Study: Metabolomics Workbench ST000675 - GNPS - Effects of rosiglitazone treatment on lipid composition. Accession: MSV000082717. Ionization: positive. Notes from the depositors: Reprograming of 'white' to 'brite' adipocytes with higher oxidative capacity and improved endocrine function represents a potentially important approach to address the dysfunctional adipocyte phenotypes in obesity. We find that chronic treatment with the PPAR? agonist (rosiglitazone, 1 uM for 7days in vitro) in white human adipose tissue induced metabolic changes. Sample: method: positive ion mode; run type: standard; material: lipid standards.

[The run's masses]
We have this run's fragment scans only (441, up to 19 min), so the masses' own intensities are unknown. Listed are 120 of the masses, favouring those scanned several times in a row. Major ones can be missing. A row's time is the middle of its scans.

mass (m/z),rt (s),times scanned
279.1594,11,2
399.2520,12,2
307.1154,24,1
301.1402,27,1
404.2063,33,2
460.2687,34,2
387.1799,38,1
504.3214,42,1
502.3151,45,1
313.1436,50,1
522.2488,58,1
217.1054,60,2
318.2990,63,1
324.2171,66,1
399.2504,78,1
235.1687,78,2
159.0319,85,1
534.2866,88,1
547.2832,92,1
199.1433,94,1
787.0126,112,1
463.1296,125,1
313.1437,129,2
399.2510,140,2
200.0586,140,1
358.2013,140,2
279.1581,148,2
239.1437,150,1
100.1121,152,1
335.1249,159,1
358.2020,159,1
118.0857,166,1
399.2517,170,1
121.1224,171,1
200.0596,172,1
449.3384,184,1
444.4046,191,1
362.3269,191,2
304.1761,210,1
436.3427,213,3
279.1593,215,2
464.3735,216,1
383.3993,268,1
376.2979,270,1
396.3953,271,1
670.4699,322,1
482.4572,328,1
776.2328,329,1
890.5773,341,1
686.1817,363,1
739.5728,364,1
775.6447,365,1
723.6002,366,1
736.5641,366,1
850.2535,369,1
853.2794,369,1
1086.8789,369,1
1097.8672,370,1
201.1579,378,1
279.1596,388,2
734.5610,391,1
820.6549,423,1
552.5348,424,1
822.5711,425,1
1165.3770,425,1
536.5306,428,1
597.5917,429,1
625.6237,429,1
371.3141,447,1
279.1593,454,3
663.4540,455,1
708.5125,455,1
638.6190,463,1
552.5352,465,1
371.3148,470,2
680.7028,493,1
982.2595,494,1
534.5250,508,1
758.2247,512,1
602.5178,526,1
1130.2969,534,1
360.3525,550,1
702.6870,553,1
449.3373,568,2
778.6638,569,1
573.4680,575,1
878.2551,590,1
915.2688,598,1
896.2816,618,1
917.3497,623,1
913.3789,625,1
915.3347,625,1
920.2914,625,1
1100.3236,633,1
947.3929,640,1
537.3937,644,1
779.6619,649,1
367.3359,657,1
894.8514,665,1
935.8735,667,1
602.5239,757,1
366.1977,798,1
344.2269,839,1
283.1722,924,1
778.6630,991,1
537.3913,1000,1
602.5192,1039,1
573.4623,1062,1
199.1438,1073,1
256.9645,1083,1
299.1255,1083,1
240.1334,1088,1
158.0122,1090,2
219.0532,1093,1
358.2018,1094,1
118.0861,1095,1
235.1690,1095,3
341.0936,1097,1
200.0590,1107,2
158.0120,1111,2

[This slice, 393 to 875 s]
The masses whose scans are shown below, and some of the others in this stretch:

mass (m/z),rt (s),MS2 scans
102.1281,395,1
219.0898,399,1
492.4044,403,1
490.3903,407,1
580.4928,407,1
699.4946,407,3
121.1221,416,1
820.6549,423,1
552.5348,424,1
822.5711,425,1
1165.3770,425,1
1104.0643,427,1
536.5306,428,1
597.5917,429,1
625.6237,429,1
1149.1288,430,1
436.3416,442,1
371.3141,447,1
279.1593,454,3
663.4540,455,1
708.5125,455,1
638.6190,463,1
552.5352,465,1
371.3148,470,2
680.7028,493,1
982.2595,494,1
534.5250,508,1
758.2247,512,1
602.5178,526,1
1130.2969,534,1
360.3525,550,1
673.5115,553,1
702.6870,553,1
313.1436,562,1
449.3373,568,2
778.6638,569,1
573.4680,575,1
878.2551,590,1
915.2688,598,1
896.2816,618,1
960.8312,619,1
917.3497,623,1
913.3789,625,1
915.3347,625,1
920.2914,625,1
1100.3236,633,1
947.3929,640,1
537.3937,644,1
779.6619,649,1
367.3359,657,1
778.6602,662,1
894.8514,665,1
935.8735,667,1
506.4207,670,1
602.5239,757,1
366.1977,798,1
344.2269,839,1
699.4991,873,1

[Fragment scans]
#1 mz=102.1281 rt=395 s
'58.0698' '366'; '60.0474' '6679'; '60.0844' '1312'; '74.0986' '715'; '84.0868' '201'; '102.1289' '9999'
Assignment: Tentative composition C6H16N+.

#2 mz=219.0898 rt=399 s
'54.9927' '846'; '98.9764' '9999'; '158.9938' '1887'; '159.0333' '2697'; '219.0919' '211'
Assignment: Likely metal adduct ion.

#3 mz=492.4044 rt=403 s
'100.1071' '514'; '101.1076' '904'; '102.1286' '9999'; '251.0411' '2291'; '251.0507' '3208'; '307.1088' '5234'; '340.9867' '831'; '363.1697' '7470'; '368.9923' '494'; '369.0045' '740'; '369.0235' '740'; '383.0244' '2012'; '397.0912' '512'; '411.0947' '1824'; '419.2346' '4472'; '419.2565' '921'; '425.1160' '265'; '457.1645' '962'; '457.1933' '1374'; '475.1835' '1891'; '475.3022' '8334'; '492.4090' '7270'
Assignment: Low-mass fragments fit 102.1286 C6H16N+, 101.1076 C5H13N2+. No confident formula. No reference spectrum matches.

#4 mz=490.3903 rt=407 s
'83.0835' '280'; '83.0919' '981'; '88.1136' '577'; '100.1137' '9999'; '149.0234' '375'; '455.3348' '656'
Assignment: C30H52NO4+; most likely C30H51NO4 as [M+H]+. No structure assigned.
Peaks:
m/z 100.1137 C6H14N+
m/z 88.1136 C5H14N+

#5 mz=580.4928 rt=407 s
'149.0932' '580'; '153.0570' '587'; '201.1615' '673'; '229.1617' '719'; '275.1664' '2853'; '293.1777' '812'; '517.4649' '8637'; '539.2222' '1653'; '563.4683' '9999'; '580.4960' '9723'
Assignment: C35H66NO5+; most likely C35H62O5 as [M+NH4]+. No structure assigned. Class: Glycerolipids. This scan alone may not settle the call.
Peaks:
m/z 580.4960 C35H66NO5+ precursor
m/z 563.4683 C35H63O5+
m/z 517.4649 C34H61O3+

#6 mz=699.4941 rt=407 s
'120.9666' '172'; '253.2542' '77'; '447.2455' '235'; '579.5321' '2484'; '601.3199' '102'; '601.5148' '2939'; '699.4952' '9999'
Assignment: A weak lead: PA 34:0, C37H73O8P, [M+Na]+. This scan alone may not settle the call.
Peaks:
m/z 699.4952 C37H73NaO8P+ precursor
m/z 601.5148 C37H70NaO4+
m/z 579.5321 C35H72NaO4+
m/z 447.2455 C20H41NaO7P+

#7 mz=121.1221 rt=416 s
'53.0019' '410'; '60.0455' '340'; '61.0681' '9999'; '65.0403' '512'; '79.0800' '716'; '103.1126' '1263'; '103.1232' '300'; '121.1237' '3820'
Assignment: Tentative composition C6H17O2+. Some main peaks are unassigned, so the spectrum may be mixed.

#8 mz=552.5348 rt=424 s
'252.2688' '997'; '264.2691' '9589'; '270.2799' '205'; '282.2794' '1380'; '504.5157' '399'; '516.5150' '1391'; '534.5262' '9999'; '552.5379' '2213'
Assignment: The fragments point to ceramide: Cer 18:1;O2/17:0, C35H69NO3, [M+H]+.
Peaks:
m/z 552.5379 C35H70NO3+ precursor
m/z 534.5262 C35H68NO2+
m/z 516.5150 C35H66NO+
m/z 282.2794 C18H36NO+
m/z 264.2691 C18H34N+
m/z 252.2688 C17H34N+

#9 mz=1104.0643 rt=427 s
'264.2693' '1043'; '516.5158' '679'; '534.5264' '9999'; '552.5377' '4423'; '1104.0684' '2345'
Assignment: Elutes with scan 8, and together they fit one molecule, C35H69NO3, as [M+H]+ there and [2M+H]+ here. That would make the ion C70H139N2O6+.

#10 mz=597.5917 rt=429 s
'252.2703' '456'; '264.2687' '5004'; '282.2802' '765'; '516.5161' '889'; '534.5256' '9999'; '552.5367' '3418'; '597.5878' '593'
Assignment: Likely inorganic or metal-containing ion.

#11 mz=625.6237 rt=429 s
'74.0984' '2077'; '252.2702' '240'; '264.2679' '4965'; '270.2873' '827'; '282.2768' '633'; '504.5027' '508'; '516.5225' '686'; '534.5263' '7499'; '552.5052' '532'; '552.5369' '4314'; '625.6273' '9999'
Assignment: Candidate ion formulas, none certain: C39H81N2O3+, score 0.16. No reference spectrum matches.

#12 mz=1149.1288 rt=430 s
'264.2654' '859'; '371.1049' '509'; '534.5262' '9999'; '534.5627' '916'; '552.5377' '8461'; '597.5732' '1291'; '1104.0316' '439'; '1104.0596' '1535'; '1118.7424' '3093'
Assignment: Tentative composition C72H146N3O6+. Another ion of the same compound would help confirm this. Some main peaks are unassigned, so the spectrum may be mixed.

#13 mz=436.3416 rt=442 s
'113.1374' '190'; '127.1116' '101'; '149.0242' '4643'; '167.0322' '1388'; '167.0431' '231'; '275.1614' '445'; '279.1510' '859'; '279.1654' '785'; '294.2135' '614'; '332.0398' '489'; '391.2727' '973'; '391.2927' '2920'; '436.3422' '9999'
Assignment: The ion is C26H46NO4+. This scan alone may not settle the call.

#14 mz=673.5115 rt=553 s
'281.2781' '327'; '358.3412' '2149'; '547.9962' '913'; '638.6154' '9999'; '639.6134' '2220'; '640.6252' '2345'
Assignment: Likely inorganic or metal-containing ion.

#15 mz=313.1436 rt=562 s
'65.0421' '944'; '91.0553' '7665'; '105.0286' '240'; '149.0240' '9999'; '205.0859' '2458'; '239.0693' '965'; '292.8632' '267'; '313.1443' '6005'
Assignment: [M+H]+ of C19H20O4; probably Benzyl butyl phthalate, CCCCOC(=O)c1ccccc1C(=O)OCc1ccccc1 or a near isomer. Class: Benzene and substituted derivatives.
Peaks:
m/z 313.1443 C19H21O4+ precursor
m/z 239.0693 C15H11O3+
m/z 205.0859 C12H13O3+
m/z 149.0240 C8H5O3+
m/z 91.0553 C7H7+
Possible structures for C19H20O4 [M+H]+ (probability):
Benzyl butyl phthalate, CCCCOC(=O)c1ccccc1C(=O)OCc1ccccc1, p=45%
something else, p=55%

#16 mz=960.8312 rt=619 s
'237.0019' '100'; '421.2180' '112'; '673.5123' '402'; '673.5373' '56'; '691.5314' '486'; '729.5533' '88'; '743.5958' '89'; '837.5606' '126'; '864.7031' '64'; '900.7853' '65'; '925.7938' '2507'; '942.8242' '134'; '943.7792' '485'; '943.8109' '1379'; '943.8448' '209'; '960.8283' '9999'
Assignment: Mass differences fit NH3 to 943.8109, H2O + NH3 to 925.7938. No confident formula. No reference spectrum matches.

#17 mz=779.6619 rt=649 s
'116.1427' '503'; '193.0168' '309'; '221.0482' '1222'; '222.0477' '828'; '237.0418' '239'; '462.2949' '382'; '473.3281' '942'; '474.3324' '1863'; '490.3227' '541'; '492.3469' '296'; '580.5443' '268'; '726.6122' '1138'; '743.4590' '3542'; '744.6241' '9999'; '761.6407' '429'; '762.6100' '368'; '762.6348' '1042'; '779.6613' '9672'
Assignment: Mass differences fit NH3 to 762.6348, H2O + NH3 to 744.6241. Low-mass fragments fit 116.1427 C7H18N+. No confident formula. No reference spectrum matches.

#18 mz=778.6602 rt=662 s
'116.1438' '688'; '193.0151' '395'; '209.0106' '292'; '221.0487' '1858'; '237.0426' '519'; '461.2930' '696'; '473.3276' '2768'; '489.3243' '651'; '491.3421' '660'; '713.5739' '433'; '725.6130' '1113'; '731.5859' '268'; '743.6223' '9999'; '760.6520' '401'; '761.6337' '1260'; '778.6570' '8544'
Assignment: Mass differences fit NH3 to 761.6337, H2O + NH3 to 743.6223. Low-mass fragments fit 116.1438 C7H18N+. No confident formula. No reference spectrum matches.

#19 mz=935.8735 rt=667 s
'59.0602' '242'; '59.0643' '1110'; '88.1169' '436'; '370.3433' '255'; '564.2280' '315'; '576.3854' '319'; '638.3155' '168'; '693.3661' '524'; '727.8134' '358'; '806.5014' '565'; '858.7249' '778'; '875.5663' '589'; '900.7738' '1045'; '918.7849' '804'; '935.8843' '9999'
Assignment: Tentative composition C58H115N2O6+. Another ion of the same compound would help confirm this.

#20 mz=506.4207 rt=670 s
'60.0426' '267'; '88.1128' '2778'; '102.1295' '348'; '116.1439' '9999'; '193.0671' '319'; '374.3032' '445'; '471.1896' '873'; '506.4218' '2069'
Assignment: Low-mass fragments fit 116.1439 C7H18N+, 88.1128 C5H14N+. No confident formula. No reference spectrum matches.

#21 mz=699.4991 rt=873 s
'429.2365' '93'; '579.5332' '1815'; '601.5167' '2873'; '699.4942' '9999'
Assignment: C37H73NaO8P+; most likely C37H73O8P as [M+Na]+. No structure assigned.
Peaks:
m/z 699.4942 C37H73NaO8P+ precursor
m/z 601.5167 C37H70NaO4+
m/z 579.5332 C35H72NaO4+

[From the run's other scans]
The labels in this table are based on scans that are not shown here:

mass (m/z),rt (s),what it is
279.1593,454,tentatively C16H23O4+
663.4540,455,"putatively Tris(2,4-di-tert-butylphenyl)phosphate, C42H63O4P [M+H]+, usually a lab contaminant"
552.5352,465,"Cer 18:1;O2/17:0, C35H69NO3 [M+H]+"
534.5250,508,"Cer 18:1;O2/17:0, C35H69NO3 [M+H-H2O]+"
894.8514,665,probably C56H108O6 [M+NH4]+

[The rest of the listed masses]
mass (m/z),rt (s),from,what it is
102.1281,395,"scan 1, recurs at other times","tentatively C6H16N+ (perhaps background, or a peak's tail)"
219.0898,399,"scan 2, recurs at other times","probably a metal adduct ion (perhaps background, or a peak's tail)"
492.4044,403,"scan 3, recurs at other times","unassigned (perhaps background, or a peak's tail)"
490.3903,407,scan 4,probably C30H51NO4 [M+H]+
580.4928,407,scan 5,probably C35H62O5 [M+NH4]+
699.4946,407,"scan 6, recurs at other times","tentatively PA 34:0, C37H73O8P [M+Na]+ (perhaps background, or a peak's tail)"
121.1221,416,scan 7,tentatively C6H17O2+ (the spectrum may be mixed)
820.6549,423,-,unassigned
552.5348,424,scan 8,"Cer 18:1;O2/17:0, C35H69NO3 [M+H]+"
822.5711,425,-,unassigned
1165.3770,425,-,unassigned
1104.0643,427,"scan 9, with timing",probably [2M+H]+ of the molecule that gives 552.5348 (Cer 18:1;O2/17:0)
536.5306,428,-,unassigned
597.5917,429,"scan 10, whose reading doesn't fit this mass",unassigned
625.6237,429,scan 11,unassigned
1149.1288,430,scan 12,tentatively C72H146N3O6+ (the spectrum may be mixed)
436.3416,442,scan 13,probably C26H46NO4+
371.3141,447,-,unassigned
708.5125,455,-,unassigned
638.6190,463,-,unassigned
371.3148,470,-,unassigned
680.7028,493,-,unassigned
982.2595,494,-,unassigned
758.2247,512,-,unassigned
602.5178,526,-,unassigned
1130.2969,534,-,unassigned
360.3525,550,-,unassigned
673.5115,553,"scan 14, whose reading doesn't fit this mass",unassigned
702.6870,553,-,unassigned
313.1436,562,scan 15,"likely Benzyl butyl phthalate or an isomer, C19H20O4 [M+H]+, usually a lab contaminant"
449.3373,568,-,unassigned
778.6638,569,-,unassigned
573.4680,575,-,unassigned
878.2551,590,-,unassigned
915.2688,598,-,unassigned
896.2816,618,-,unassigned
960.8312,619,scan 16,unassigned
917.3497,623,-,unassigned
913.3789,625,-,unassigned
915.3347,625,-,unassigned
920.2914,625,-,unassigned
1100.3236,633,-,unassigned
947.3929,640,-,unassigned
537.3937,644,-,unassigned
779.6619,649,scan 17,unassigned
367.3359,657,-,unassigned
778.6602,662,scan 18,unassigned
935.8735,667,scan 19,tentatively C58H115N2O6+
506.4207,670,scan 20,unassigned
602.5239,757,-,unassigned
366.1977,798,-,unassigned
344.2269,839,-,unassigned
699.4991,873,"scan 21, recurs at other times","probably C37H73O8P [M+Na]+ (perhaps background, or a peak's tail)"

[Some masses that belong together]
- At 424 s, 2 masses probably come from one molecule, Cer 18:1;O2/17:0 (C35H69NO3): 552.5348 [M+H]+ and 1104.0643 [2M+H]+.